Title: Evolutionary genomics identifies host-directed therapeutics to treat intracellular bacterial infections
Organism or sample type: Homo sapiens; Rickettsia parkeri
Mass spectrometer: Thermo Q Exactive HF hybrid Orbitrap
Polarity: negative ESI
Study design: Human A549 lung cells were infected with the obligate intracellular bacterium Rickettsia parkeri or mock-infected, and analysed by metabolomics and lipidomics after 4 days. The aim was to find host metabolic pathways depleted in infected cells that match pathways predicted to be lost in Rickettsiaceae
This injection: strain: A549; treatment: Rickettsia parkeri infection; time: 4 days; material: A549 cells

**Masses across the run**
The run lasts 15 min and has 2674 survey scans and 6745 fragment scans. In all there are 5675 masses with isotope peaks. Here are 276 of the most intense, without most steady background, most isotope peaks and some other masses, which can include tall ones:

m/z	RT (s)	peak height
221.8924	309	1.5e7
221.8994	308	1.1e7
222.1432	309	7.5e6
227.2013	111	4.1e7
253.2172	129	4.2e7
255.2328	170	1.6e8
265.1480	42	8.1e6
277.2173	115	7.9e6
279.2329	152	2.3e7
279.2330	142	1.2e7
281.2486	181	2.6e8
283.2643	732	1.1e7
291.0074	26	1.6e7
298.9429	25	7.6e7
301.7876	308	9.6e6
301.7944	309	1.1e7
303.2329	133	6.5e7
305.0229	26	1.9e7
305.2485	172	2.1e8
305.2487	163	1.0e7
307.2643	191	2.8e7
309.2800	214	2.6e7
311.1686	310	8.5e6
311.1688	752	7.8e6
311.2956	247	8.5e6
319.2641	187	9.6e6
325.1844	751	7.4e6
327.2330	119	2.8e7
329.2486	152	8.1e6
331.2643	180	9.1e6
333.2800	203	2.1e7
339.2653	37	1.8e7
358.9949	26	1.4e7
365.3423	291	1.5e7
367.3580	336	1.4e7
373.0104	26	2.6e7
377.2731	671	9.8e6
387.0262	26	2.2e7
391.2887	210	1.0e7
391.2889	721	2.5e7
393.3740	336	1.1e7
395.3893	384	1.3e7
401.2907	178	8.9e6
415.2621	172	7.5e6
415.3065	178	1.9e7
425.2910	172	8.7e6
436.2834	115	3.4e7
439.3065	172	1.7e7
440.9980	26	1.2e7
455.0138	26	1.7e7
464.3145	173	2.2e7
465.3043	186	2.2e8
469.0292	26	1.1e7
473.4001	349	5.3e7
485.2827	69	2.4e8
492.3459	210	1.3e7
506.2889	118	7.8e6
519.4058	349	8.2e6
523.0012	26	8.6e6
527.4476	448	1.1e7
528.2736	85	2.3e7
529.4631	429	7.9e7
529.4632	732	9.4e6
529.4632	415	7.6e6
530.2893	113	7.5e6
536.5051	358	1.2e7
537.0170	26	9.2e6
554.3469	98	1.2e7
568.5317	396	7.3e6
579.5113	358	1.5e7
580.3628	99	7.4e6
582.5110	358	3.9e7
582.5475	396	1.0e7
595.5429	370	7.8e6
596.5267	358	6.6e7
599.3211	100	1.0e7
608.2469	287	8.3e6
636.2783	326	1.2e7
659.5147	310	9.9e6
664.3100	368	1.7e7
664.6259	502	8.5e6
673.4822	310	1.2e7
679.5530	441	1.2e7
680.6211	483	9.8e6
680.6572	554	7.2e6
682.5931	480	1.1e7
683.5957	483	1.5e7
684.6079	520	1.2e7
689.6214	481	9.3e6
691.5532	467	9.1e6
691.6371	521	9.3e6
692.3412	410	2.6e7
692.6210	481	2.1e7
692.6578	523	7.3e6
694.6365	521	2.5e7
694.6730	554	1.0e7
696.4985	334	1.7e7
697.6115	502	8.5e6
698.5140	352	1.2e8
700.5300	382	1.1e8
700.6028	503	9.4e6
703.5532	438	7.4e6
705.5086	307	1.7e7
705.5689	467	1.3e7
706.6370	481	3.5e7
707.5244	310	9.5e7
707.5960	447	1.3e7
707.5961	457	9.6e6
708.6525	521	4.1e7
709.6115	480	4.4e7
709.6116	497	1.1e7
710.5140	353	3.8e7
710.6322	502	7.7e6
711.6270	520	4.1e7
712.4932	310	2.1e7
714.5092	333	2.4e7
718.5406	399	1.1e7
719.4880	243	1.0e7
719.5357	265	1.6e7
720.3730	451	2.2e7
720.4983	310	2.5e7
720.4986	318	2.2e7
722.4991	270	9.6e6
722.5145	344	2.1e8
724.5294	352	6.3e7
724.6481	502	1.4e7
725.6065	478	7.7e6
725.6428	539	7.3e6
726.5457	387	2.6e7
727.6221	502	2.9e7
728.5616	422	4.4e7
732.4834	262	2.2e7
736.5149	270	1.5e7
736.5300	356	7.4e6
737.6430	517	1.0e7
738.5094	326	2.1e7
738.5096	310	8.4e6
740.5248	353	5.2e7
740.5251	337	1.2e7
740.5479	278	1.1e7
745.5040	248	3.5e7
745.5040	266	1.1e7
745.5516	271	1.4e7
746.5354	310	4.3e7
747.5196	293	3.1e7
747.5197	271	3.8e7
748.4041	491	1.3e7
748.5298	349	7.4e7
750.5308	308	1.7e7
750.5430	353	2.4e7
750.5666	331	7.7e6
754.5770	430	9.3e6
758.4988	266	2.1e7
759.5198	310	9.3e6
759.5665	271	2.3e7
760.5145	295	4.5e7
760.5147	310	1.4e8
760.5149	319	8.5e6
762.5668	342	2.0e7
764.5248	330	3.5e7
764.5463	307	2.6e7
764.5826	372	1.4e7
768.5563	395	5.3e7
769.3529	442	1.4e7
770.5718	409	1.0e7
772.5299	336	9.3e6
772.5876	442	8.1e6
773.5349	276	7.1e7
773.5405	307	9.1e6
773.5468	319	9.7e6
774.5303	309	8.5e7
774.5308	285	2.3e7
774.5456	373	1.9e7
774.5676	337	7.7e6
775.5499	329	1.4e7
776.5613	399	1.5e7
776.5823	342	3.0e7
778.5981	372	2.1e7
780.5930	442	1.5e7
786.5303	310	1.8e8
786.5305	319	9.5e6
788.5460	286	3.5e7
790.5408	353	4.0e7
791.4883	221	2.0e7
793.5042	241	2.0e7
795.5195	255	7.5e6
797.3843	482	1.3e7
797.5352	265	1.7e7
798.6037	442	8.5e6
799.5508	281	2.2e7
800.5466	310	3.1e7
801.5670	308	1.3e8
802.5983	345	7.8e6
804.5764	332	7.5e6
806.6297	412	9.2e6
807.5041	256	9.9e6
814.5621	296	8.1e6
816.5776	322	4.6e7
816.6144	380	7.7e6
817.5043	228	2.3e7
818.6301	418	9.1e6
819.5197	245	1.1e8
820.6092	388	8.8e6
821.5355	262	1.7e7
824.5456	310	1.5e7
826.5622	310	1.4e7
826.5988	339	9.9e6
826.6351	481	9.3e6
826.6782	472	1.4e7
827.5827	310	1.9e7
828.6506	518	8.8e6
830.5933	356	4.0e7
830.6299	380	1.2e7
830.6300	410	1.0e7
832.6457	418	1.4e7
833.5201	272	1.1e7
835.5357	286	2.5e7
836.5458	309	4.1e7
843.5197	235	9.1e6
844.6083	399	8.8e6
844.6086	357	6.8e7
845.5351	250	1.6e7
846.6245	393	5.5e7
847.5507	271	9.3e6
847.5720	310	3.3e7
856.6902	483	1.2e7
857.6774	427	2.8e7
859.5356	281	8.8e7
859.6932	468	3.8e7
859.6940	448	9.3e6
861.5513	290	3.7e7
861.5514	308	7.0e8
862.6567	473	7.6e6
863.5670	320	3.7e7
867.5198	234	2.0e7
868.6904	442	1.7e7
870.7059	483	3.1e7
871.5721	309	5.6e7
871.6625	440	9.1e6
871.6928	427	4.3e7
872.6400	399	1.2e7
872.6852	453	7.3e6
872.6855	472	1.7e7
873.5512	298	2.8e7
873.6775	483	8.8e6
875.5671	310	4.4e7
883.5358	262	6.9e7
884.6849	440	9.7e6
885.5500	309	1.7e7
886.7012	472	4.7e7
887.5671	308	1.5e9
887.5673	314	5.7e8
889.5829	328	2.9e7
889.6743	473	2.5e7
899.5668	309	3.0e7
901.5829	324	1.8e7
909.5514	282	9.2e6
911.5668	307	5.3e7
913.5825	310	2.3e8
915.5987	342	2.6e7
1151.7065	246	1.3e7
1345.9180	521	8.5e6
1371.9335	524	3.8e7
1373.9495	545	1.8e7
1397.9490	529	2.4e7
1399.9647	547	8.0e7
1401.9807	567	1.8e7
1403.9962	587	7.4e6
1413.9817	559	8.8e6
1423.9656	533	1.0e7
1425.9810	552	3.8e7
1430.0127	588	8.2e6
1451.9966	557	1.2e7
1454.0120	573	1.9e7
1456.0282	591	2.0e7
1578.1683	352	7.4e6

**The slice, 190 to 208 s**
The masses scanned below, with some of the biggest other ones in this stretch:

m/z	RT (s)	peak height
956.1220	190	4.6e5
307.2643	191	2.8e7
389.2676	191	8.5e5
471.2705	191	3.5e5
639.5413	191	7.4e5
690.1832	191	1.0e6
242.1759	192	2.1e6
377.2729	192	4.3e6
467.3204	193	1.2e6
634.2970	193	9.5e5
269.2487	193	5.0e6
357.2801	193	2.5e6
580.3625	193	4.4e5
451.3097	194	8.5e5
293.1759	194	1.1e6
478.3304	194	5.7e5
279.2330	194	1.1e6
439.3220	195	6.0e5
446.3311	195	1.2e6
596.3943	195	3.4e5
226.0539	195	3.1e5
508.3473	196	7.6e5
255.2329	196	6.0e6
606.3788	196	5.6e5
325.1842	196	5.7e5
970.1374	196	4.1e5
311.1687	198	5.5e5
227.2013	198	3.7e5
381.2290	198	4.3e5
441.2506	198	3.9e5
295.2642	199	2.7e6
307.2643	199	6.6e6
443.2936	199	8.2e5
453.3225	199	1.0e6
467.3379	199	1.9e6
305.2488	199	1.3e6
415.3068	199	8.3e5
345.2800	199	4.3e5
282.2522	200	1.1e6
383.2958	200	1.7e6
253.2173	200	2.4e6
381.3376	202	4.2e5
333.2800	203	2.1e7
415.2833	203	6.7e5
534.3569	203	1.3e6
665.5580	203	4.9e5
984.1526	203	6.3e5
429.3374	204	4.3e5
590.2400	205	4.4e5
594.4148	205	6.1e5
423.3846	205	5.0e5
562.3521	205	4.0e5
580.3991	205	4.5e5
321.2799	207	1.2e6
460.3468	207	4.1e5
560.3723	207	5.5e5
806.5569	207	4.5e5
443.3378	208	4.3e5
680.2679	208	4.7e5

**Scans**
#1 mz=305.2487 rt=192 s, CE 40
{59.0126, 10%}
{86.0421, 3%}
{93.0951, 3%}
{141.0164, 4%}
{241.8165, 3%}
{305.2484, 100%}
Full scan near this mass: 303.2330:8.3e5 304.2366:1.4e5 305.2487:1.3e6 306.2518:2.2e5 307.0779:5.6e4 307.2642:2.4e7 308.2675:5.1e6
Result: Ion formula probably C20H33O2-. A better scan would help confirm this.

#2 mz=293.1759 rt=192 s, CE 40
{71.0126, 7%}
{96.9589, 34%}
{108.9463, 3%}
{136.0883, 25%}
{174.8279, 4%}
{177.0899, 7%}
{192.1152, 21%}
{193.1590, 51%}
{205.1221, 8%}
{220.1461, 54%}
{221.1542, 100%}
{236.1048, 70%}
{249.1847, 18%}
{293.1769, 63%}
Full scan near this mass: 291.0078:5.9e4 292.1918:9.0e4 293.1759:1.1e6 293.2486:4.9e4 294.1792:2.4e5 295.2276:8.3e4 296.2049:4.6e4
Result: Neutral losses: CO2 to 249.1847. Candidate ion formulas, none certain: C17H25O4-, score 0.70. Assuming C17H25O4-: fragments: 221.1542 C14H21O2-, 193.1590 C13H21O-. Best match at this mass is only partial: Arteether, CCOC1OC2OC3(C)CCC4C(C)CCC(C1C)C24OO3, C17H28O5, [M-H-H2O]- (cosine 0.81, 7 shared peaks).

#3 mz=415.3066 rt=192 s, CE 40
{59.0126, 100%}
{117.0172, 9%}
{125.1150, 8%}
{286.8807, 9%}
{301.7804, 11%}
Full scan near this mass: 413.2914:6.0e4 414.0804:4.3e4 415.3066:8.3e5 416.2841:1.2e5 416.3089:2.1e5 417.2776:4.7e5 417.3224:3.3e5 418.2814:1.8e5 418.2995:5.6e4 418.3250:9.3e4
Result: Ion formula probably C23H43O6-. A better scan would help confirm this.

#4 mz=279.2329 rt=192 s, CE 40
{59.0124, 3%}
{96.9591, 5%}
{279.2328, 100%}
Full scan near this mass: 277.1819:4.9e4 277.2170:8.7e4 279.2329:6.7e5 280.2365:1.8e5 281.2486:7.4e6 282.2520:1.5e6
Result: Ion formula probably C18H31O2-. A better scan would help confirm this.

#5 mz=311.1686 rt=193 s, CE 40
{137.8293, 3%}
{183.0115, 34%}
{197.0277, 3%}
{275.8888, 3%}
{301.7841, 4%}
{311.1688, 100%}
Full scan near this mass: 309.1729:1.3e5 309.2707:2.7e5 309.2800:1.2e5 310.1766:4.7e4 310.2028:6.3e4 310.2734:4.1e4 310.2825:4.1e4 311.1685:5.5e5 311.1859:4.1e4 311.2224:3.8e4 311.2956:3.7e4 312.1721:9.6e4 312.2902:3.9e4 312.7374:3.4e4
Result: Ion formula probably C17H27O3S-.
Structure candidates for C17H28O3S [M-H]-, most likely first:
  0.12 4-undecan-3-ylbenzenesulfonic acid, CCCCCCCCC(CC)c1ccc(S(=O)(=O)O)cc1
  0.06 C11-LAS, CCCCCCC(CCCC)c1ccc(S(=O)(=O)O)cc1
  0.82 other
Assigned peaks:
  m/z 183.0115 C8H7O3S-
  m/z 197.0277 C9H9O3S-
  m/z 311.1688 C17H27O3S- (precursor)

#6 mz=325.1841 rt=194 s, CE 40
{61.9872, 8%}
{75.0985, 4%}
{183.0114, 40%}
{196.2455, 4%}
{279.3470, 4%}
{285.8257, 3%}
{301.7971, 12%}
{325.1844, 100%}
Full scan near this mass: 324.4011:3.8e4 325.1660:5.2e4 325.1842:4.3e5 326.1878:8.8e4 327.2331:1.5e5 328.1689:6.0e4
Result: Ion formula probably C18H29O3S-. Likely class: Benzene and substituted derivatives. A better scan would help confirm this.
Assigned peaks:
  m/z 183.0114 C8H7O3S-
  m/z 325.1844 C18H29O3S- (precursor)

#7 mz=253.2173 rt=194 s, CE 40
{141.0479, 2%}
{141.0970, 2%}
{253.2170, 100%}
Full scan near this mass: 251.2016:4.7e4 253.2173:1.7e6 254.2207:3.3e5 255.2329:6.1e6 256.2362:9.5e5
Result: Ion formula probably C16H29O2-. A better scan would help confirm this.

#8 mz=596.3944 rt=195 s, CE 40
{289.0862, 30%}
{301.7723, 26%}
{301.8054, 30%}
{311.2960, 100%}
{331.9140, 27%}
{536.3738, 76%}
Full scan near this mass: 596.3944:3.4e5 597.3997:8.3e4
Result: LPC 20:0, C28H58NO7P, [M+HCOO]-; lysophosphatidylcholine by its class-specific fragments. Branching and the place of the chain on the backbone are not determined.
Assigned peaks:
  m/z 311.2960 C20H39O2-

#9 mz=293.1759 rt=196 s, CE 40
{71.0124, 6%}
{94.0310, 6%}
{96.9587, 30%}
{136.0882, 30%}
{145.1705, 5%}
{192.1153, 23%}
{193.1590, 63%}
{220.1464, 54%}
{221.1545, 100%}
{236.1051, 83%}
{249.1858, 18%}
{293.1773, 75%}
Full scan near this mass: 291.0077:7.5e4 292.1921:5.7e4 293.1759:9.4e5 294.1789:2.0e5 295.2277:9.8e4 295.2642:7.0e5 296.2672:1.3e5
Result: Neutral losses: CO2 to 249.1858. No formula scored well. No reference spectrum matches.

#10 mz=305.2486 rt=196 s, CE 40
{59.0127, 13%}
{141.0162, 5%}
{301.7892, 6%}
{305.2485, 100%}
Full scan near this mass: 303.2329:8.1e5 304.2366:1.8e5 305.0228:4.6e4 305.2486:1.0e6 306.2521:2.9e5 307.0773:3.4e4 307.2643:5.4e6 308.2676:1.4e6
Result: Ion formula probably C20H33O2-.

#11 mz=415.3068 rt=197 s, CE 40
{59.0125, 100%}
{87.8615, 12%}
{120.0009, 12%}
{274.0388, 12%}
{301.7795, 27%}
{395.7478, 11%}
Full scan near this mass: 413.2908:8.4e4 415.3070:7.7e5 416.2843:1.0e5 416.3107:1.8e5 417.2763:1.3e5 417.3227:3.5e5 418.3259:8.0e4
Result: Ion formula probably C23H43O6-. A better scan would help confirm this.

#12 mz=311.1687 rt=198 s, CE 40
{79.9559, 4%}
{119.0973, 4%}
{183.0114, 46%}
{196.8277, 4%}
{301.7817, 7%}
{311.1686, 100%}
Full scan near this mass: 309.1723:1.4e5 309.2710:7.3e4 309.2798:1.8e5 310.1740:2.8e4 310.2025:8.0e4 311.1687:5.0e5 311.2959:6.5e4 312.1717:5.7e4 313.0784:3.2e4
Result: Tentatively 4-undecan-3-ylbenzenesulfonic acid, CCCCCCCCC(CC)c1ccc(S(=O)(=O)O)cc1 or a related isomer (C17H28O3S, [M-H]-).
Structure candidates for C17H28O3S [M-H]-, most likely first:
  0.33 4-undecan-3-ylbenzenesulfonic acid, CCCCCCCCC(CC)c1ccc(S(=O)(=O)O)cc1
  0.10 C11-LAS, CCCCCCC(CCCC)c1ccc(S(=O)(=O)O)cc1
  0.57 other
Assigned peaks:
  m/z 183.0114 C8H7O3S-
  m/z 311.1686 C17H27O3S- (precursor)

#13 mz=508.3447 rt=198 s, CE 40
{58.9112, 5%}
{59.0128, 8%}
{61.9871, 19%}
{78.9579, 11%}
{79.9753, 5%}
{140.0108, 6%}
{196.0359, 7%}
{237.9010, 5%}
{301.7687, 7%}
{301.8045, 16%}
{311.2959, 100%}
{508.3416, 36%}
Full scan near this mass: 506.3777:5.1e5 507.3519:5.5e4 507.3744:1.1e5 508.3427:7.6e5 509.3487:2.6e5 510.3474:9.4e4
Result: Candidate ion formulas, none certain: C32H46NO4-, score 0.26. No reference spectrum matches.

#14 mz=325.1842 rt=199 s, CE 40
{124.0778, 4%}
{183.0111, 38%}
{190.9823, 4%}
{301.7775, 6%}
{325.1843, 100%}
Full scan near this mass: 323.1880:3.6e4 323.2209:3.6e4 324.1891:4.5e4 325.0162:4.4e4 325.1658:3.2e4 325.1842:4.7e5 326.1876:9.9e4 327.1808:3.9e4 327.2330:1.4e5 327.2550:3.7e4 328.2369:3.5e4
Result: C18H29O3S-; most likely C18H30O3S as [M-H]-. No structure assigned. A better scan would help confirm this.
Structure candidates for C18H30O3S [M-H]-, most likely first:
  0.21 Dodecylbenzenesulfonic acid, CCCCCCCCCCCCc1ccc(S(=O)(=O)O)cc1
  0.13 4-dodecan-3-ylbenzenesulfonic acid, CCCCCCCCCC(CC)c1ccc(S(=O)(=O)O)cc1
  0.07 2-dodecylbenzenesulfonic acid, CCCCCCCCCCCCc1ccccc1S(=O)(=O)O
  0.59 other
Assigned peaks:
  m/z 183.0111 C8H7O3S-
  m/z 325.1843 C18H29O3S- (precursor)

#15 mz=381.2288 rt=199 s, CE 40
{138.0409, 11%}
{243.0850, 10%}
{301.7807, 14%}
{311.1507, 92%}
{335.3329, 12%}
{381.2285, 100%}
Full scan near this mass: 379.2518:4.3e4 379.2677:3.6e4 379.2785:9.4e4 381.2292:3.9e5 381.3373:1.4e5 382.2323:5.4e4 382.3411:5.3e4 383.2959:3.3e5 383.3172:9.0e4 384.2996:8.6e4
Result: Ion formula probably C21H33O6-. A better scan would help confirm this.
Assigned peaks:
  m/z 311.1507 C16H23O6- (C5H10 lost)
  m/z 381.2285 C21H33O6- (precursor)

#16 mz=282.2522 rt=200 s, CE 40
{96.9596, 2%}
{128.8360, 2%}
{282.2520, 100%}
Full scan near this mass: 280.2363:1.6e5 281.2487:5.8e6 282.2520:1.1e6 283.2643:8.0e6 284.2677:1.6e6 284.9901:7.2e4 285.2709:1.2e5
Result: Ion formula probably C18H33O2-. The selected precursor is its M+1 isotope peak.

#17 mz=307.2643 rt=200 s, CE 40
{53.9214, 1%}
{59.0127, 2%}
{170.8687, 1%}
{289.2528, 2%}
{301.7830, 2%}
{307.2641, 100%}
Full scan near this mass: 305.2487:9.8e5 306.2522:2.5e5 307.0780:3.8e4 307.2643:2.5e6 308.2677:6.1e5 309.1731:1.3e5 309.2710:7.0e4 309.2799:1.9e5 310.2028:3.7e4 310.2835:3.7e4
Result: Ion formula C20H35O2-; adduct and structure open. A better scan would help confirm this.

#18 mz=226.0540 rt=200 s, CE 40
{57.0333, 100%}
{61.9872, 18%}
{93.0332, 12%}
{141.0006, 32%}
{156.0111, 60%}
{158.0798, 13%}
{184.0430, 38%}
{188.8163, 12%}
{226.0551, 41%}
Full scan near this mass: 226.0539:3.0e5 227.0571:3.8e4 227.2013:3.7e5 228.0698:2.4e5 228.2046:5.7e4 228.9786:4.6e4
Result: Ion formula probably C10H12NO3S-. A better scan would help confirm this.

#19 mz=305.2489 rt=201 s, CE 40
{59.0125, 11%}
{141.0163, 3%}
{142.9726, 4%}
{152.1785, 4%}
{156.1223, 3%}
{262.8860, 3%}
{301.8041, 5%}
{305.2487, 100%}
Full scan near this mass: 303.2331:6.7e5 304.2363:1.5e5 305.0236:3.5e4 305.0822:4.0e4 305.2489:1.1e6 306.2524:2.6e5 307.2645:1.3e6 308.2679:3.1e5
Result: Ion formula probably C20H33O2-.

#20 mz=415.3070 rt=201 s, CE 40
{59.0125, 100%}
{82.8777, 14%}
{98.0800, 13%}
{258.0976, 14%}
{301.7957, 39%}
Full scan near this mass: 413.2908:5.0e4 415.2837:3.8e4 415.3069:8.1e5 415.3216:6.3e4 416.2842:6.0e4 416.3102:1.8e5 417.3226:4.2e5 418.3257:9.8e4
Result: Ion formula probably C23H43O6-.

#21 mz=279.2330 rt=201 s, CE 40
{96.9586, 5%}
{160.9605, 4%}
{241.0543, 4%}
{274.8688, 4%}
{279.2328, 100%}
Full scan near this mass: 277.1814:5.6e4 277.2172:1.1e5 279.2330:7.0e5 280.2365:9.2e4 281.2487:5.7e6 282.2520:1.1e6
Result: Ion formula probably C18H31O2-. A better scan would help confirm this.

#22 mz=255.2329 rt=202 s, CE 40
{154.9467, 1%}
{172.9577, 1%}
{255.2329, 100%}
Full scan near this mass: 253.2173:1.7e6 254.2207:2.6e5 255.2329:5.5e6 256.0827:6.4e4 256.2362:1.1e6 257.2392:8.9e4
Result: C16H31O2-; most likely C16H32O2 as [M-H]-. No structure assigned.

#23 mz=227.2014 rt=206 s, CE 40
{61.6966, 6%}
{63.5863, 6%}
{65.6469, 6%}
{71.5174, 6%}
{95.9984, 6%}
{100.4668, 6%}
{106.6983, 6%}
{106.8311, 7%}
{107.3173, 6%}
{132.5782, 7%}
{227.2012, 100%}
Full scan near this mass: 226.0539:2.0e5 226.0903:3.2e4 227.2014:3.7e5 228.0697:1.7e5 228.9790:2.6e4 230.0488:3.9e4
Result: Ion formula C14H27O2-; adduct and structure open. May be an in-source fragment.

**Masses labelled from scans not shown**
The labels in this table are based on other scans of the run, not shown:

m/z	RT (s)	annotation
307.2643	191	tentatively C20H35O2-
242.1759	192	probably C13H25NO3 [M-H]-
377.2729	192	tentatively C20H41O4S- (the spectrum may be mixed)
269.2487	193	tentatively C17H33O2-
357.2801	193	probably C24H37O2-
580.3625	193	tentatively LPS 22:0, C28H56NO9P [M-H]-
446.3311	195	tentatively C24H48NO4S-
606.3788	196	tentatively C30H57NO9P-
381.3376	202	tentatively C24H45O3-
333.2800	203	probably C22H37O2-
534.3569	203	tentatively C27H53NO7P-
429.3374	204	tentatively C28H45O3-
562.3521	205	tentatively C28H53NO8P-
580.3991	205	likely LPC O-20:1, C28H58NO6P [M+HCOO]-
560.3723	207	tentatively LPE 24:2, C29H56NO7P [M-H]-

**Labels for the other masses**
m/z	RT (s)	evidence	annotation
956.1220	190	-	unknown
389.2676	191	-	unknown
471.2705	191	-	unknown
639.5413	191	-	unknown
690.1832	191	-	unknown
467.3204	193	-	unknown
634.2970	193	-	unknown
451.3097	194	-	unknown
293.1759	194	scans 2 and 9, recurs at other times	unknown (perhaps background, or a peak's tail)
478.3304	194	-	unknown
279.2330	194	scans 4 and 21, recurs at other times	tentatively C18H31O2- (perhaps background, or a peak's tail)
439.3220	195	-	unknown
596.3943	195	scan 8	LPC 20:0, C28H58NO7P [M+HCOO]-
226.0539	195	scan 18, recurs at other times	tentatively C10H12NO3S- (perhaps background, or a peak's tail)
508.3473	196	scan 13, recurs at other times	unknown (perhaps background, or a peak's tail)
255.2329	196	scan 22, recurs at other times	probably C16H32O2 [M-H]- (perhaps background, or a peak's tail)
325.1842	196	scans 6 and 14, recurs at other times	probably C18H30O3S [M-H]- (perhaps background, or a peak's tail)
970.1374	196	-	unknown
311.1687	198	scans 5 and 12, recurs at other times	tentatively 4-undecan-3-ylbenzenesulfonic acid or an isomer, C17H28O3S [M-H]-, usually a lab contaminant (perhaps background, or a peak's tail)
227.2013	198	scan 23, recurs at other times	probably C14H27O2- (perhaps background, or a peak's tail)
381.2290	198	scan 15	tentatively C21H33O6-
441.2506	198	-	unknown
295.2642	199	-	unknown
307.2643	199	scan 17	probably C20H35O2-
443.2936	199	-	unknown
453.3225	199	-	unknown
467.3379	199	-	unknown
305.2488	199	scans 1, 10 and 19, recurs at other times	tentatively C20H33O2- (perhaps background, or a peak's tail)
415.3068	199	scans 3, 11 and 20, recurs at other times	tentatively C23H43O6- (perhaps background, or a peak's tail)
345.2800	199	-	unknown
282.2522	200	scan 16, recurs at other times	perhaps an isotope peak of C18H33O2- (perhaps background, or a peak's tail)
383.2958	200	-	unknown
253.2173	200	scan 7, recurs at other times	tentatively C16H29O2- (perhaps background, or a peak's tail)
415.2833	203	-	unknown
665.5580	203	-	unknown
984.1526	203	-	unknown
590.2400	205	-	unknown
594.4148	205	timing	probably [M+CH3COO]- of the molecule that gives 580.3991 (likely LPC O-20:1)
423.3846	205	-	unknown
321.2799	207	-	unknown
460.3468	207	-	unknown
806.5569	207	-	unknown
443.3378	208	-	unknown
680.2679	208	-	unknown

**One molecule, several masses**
- At 205 s, 2 masses probably come from one molecule, likely LPC O-20:1 (C28H58NO6P): 580.3991 [M+HCOO]- and 594.4148 [M+CH3COO]-.